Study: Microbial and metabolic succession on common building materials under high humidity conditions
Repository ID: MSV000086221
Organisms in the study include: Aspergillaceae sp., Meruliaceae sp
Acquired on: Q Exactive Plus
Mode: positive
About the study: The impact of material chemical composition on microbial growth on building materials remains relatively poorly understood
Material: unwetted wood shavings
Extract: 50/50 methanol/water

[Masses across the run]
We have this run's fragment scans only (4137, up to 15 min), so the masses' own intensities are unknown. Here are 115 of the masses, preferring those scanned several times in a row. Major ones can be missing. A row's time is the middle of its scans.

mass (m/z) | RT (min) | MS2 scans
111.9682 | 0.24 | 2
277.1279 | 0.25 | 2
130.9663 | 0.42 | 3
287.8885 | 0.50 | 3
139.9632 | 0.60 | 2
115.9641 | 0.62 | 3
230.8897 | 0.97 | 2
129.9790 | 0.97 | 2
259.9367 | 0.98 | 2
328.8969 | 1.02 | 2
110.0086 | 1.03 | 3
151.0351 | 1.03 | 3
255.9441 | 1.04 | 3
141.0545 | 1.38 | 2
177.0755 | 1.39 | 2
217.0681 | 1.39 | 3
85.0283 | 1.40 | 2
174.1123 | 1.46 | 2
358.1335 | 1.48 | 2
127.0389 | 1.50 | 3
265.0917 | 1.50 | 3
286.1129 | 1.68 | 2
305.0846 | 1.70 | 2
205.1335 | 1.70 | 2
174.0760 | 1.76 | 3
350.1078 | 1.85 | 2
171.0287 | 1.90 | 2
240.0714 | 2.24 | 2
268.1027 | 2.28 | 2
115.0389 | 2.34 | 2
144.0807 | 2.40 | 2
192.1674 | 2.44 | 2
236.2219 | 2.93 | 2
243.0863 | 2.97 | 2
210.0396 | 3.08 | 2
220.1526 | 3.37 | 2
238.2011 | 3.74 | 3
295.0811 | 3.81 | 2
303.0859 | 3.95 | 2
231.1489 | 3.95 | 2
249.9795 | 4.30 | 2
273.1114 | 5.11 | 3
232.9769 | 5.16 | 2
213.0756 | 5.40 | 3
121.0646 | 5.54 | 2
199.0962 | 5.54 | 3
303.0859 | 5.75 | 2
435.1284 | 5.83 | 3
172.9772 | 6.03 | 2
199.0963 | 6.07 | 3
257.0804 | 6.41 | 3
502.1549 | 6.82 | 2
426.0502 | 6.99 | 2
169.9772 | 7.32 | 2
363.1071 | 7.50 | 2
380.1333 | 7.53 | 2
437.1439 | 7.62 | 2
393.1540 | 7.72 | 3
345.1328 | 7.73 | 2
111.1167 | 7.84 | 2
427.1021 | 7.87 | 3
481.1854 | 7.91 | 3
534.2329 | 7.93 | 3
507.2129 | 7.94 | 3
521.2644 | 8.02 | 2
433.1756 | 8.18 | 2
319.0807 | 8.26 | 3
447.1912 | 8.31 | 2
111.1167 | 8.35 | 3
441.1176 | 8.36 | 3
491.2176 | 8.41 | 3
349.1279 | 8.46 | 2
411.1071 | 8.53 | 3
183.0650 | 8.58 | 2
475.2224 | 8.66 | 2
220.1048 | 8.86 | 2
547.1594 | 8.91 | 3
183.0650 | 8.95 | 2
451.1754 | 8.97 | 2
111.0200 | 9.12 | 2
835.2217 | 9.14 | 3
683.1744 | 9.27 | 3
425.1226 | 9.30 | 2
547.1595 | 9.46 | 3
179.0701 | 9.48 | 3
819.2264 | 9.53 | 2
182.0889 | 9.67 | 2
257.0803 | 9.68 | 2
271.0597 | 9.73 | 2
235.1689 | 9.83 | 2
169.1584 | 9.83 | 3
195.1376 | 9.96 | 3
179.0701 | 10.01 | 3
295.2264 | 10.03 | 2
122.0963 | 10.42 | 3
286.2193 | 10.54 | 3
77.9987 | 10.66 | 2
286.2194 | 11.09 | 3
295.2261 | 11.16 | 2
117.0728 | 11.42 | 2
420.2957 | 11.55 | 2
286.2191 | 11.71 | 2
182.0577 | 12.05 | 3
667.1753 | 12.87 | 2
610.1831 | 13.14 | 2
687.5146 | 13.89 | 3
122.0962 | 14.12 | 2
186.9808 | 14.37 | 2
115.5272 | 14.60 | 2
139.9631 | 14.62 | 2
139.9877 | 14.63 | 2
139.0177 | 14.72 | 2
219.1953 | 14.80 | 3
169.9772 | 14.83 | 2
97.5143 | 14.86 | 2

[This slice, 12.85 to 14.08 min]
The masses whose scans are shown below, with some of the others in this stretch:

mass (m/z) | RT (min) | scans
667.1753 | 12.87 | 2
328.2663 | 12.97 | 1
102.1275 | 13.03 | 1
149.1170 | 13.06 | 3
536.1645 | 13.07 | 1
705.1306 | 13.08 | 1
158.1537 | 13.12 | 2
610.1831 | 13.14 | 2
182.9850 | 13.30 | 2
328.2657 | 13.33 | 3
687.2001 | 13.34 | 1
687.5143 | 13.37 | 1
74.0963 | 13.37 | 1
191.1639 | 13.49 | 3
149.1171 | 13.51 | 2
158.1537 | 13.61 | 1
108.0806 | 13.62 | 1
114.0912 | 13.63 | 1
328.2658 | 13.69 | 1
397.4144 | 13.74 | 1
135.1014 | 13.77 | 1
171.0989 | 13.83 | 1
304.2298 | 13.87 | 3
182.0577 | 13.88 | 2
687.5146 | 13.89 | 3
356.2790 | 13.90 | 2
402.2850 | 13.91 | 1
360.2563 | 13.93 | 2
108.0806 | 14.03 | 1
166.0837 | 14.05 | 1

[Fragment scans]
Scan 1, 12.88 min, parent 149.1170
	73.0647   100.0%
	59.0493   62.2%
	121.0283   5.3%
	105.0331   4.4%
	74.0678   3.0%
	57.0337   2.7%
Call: C7H17O3+; most likely C7H16O3 as [M+H]+. No structure assigned. Likely class: Organooxygen compounds.
Structure candidates for C7H16O3 [M+H]+, most likely first:
- 1-(1-methoxypropan-2-yloxy)propan-2-ol, COCC(C)OCC(C)O (0.21)
- 2-(2-methoxypropoxy)propan-1-ol, COC(C)COC(C)CO (0.03)
- not listed (0.76)
Assigned peaks:
- 73.0647 C4H9O+ (C3H8O2 lost)
- 59.0493 C3H7O+ (C4H10O2 lost)

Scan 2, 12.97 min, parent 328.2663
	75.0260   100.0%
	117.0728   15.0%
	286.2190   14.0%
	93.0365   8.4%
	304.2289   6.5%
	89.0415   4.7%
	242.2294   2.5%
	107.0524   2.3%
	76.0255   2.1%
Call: Formula C19H37NOS ([M+H]+), rings plus double bonds: 2. No structure assigned.
Assigned peaks:
- 286.2190 C16H32NOS+ (C3H6 lost)
- 117.0728 C6H13S+
- 93.0365 C3H9OS+
- 89.0415 C4H9S+
- 75.0260 C3H7S+

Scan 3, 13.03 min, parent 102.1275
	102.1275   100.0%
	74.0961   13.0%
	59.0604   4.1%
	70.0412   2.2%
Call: C6H16N+; most likely C6H15N as [M+H]+. No structure assigned. Likely class: Organonitrogen compounds.
Structure candidates for C6H15N [M+H]+, most likely first:
- Triethylamine, CCN(CC)CC (0.30)
- hexylamine, CCCCCCN (0.04)
- not listed (0.66)
Assigned peaks:
- 102.1275 C6H16N+ precursor
- 74.0961 C4H12N+ (C2H4 lost)

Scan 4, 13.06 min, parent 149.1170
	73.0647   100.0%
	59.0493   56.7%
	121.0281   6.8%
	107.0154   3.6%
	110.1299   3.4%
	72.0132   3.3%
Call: C7H17O3+; most likely C7H16O3 as [M+H]+. No structure assigned. Likely class: Organooxygen compounds.
Structure candidates for C7H16O3 [M+H]+, most likely first:
- 1-(1-methoxypropan-2-yloxy)propan-2-ol, COCC(C)OCC(C)O (0.21)
- 2-(2-methoxypropoxy)propan-1-ol, COC(C)COC(C)CO (0.03)
- not listed (0.76)
Assigned peaks:
- 73.0647 C4H9O+ (C3H8O2 lost)
- 59.0493 C3H7O+ (C4H10O2 lost)

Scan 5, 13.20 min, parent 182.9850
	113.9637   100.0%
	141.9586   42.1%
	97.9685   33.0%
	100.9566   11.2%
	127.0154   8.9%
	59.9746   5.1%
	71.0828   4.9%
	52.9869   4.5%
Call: Reads as inorganic or metal-containing ion.

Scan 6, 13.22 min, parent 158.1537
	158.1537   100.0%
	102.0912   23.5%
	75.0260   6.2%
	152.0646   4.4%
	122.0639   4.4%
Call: C9H20NO+; most likely C9H19NO as [M+H]+. No structure assigned.
Assigned peaks:
- 158.1537 C9H20NO+ precursor
- 102.0912 C5H12NO+ (C4H8 lost)

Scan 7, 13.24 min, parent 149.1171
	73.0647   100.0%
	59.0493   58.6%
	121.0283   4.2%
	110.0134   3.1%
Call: C7H17O3+; most likely C7H16O3 as [M+H]+. No structure assigned.
Structure candidates for C7H16O3 [M+H]+, most likely first:
- 1-(1-methoxypropan-2-yloxy)propan-2-ol, COCC(C)OCC(C)O (0.21)
- 2-(2-methoxypropoxy)propan-1-ol, COC(C)COC(C)CO (0.03)
- not listed (0.76)
Assigned peaks:
- 73.0647 C4H9O+ (C3H8O2 lost)
- 59.0493 C3H7O+ (C4H10O2 lost)

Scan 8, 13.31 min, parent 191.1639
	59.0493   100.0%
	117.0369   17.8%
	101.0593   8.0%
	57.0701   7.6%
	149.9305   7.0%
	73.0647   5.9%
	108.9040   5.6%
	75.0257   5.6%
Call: C10H23O3+; most likely C10H22O3 as [M+H]+. No structure assigned.
Structure candidates for C10H22O3 [M+H]+, most likely first:
- 1-(1-butoxypropan-2-yloxy)propan-2-ol, CCCCOCC(C)OCC(C)O (0.17)
- 3-(3-butoxypropoxy)propan-1-ol, CCCCOCCCOCCCO (in silico) (0.03)
- not listed (0.80)
Assigned peaks:
- 101.0593 C5H9O2+
- 73.0647 C4H9O+
- 59.0493 C3H7O+
- 57.0701 C4H9+

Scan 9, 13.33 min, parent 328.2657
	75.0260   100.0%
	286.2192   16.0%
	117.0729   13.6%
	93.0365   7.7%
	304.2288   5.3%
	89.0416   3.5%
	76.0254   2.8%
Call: Precursor ion composition C19H38NOS+; no structure assigned.
Assigned peaks:
- 286.2192 C16H32NOS+ (C3H6 lost)
- 117.0729 C6H13S+
- 93.0365 C3H9OS+
- 75.0260 C3H7S+

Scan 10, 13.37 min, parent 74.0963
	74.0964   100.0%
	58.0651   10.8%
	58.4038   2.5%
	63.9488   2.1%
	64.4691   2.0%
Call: The ion is C4H12N+. Likely class: Organonitrogen compounds. A better scan would help confirm this.
Assigned peaks:
- 74.0964 C4H12N+ precursor
- 58.0651 C3H8N+ (CH4 lost)

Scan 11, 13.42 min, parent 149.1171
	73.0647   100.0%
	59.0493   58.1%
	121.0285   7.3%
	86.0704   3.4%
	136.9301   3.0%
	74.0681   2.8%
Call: C7H17O3+; most likely C7H16O3 as [M+H]+. No structure assigned. Likely class: Organooxygen compounds.
Structure candidates for C7H16O3 [M+H]+, most likely first:
- 1-(1-methoxypropan-2-yloxy)propan-2-ol, COCC(C)OCC(C)O (0.21)
- 2-(2-methoxypropoxy)propan-1-ol, COC(C)COC(C)CO (0.03)
- not listed (0.76)
Assigned peaks:
- 73.0647 C4H9O+ (C3H8O2 lost)
- 59.0493 C3H7O+ (C4H10O2 lost)

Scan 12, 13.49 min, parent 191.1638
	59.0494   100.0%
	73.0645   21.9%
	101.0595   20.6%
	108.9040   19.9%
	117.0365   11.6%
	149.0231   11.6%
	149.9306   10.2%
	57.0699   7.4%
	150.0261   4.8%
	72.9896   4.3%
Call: C10H23O3+; most likely C10H22O3 as [M+H]+. No structure assigned. Likely class: Organooxygen compounds.
Structure candidates for C10H22O3 [M+H]+, most likely first:
- 1-(1-butoxypropan-2-yloxy)propan-2-ol, CCCCOCC(C)OCC(C)O (0.17)
- 3-(3-butoxypropoxy)propan-1-ol, CCCCOCCCOCCCO (in silico) (0.03)
- not listed (0.80)
Assigned peaks:
- 101.0595 C5H9O2+
- 73.0645 C4H9O+
- 59.0494 C3H7O+
- 57.0699 C4H9+

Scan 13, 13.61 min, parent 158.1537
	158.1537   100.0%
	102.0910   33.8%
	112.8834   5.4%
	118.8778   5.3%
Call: C9H20NO+; most likely C9H19NO as [M+H]+. No structure assigned.
Assigned peaks:
- 158.1537 C9H20NO+ precursor
- 102.0910 C5H12NO+ (C4H8 lost)

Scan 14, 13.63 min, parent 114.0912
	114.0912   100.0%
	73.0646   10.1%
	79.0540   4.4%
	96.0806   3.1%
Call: The ion is C6H12NO+.
Assigned peaks:
- 114.0912 C6H12NO+ precursor
- 96.0806 C6H10N+ (H2O lost)
- 79.0540 C6H7+ (H2O + NH3 lost)
- 73.0646 C4H9O+ (C2H3N lost)

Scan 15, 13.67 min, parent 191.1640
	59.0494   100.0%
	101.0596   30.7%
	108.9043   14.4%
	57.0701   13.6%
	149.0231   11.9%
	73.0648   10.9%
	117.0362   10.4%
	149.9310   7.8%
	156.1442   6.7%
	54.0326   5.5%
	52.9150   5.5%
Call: C10H23O3+; most likely C10H22O3 as [M+H]+. No structure assigned. Likely class: Organooxygen compounds.
Structure candidates for C10H22O3 [M+H]+, most likely first:
- 1-(1-butoxypropan-2-yloxy)propan-2-ol, CCCCOCC(C)OCC(C)O (0.17)
- 3-(3-butoxypropoxy)propan-1-ol, CCCCOCCCOCCCO (in silico) (0.03)
- not listed (0.80)
Assigned peaks:
- 101.0596 C5H9O2+
- 73.0648 C4H9O+
- 59.0494 C3H7O+
- 57.0701 C4H9+

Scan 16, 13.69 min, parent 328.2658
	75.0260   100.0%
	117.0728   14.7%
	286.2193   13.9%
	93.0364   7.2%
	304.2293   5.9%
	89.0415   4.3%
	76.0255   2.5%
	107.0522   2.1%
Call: Level 4: C19H37NOS | [M+H]+.
Assigned peaks:
- 286.2193 C16H32NOS+ (C3H6 lost)
- 117.0728 C6H13S+
- 93.0364 C3H9OS+
- 89.0415 C4H9S+
- 75.0260 C3H7S+

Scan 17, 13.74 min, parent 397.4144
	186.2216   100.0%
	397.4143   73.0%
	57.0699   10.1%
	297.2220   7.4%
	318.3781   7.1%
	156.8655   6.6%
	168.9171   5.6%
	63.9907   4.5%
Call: The ion is C25H53N2O+.
Assigned peaks:
- 397.4143 C25H53N2O+ precursor
- 186.2216 C12H28N+
- 57.0699 C4H9+

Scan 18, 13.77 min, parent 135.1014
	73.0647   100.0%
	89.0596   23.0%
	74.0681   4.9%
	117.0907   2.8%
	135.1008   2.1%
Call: The ion is C6H15O3+. Likely class: Organooxygen compounds.
Assigned peaks:
- 135.1008 C6H15O3+ precursor
- 89.0596 C4H9O2+ (C2H6O lost)
- 73.0647 C4H9O+ (C2H6O2 lost)

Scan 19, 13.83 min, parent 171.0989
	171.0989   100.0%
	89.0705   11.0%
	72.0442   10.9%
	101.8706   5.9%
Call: The ion is C7H16NaO3+. This ion alone may not settle the call.

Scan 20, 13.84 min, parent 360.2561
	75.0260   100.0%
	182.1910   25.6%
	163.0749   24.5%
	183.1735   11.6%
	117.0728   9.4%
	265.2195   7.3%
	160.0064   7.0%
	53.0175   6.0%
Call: Level 4: C19H37NO3S | [M+H]+.
Assigned peaks:
- 183.1735 C12H23O+
- 182.1910 C12H24N+
- 163.0749 C10H11O2+
- 117.0728 C6H13S+
- 75.0260 C3H7S+

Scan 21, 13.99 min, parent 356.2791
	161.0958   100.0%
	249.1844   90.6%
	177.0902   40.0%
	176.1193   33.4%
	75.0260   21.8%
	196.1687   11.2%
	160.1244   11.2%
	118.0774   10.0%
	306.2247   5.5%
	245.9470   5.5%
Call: Tentatively 1,4-bis(2-tert-butylperoxypropan-2-yl)benzene, CC(C)(C)OOC(C)(C)c1ccc(C(C)(C)OOC(C)(C)C)cc1 (C20H34O4, [M+NH4]+).
Structure candidates for C20H34O4 [M+NH4]+, most likely first:
- 1,4-bis(2-tert-butylperoxypropan-2-yl)benzene, CC(C)(C)OOC(C)(C)c1ccc(C(C)(C)OOC(C)(C)C)cc1 (0.55)
- not listed (0.45)
Assigned peaks:
- 196.1687 C12H22NO+
- 177.0902 C11H13O2+
- 176.1193 C12H16O+•
- 161.0958 C11H13O+
- 160.1244 C12H16+•
- 118.0774 C9H10+•

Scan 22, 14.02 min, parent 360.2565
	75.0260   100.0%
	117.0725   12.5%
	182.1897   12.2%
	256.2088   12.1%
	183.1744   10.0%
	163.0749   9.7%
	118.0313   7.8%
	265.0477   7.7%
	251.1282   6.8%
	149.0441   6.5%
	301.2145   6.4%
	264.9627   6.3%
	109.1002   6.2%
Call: Tentative formulas, best first: C19H38NO3S+ 0.78. If right, neutral C19H37NO3S, [M+H]+. If C19H38NO3S+: fragments: 256.2088 C15H30NS+, 183.1744 C12H23O+, 182.1897 C12H24N+, 163.0749 C10H11O2+, 118.0313 C4H8NOS+, 117.0725 C6H13S+, 109.1002 C8H13+, 75.0260 C3H7S+.

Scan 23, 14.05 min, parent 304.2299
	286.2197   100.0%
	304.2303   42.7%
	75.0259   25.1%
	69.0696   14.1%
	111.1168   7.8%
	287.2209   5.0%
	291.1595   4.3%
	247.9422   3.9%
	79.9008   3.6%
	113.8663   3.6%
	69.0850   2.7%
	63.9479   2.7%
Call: Tentative composition C16H34NO2S+. A better scan would help confirm this.
Structure candidates for C16H33NO2S [M+H]+, most likely first:
- 4-[[methyl(9-sulfanylnonyl)amino]methyl]oxan-4-ol, CN(CCCCCCCCCS)CC1(O)CCOCC1 (0.17)
- not listed (0.83)
Assigned peaks:
- 304.2303 C16H34NO2S+ precursor
- 286.2197 C16H32NOS+ (H2O lost)
- 111.1168 C8H15+
- 75.0259 C3H7S+
- 69.0696 C5H9+

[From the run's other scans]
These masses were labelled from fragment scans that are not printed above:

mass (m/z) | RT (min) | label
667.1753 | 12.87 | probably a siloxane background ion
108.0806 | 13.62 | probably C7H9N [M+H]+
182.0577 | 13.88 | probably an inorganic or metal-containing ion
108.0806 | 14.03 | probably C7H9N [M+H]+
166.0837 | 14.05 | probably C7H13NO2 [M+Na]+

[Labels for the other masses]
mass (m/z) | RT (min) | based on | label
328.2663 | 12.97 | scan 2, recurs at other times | probably C19H37NOS [M+H]+ (perhaps background, or a peak's tail)
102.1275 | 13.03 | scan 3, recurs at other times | probably C6H15N [M+H]+ (perhaps background, or a peak's tail)
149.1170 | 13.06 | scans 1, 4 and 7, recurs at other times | probably C7H16O3 [M+H]+ (perhaps background, or a peak's tail)
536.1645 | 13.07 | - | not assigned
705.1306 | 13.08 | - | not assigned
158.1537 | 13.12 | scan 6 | probably C9H19NO [M+H]+
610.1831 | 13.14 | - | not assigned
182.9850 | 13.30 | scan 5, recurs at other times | probably an inorganic or metal-containing ion (perhaps background, or a peak's tail)
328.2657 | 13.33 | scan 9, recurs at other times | C19H38NOS+ (perhaps background, or a peak's tail)
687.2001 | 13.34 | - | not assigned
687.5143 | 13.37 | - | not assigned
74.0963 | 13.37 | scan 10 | probably C4H12N+
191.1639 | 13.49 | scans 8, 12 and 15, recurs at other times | probably C10H22O3 [M+H]+ (perhaps background, or a peak's tail)
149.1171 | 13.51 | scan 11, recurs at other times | probably C7H16O3 [M+H]+ (perhaps background, or a peak's tail)
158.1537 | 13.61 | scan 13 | probably C9H19NO [M+H]+
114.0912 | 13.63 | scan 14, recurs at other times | C6H12NO+ (perhaps background, or a peak's tail)
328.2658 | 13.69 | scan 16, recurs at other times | probably C19H37NOS [M+H]+ (perhaps background, or a peak's tail)
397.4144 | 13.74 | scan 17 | C25H53N2O+
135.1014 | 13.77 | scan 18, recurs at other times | C6H15O3+ (perhaps background, or a peak's tail)
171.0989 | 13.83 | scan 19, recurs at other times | probably C7H16NaO3+ (perhaps background, or a peak's tail)
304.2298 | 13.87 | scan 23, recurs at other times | tentatively C16H34NO2S+ (perhaps background, or a peak's tail)
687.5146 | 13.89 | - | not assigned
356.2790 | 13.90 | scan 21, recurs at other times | tentatively 1,4-bis(2-tert-butylperoxypropan-2-yl)benzene, C20H34O4 [M+NH4]+, usually a lab contaminant (perhaps background, or a peak's tail)
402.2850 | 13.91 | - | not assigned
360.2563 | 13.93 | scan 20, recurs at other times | probably C19H37NO3S [M+H]+ (perhaps background, or a peak's tail)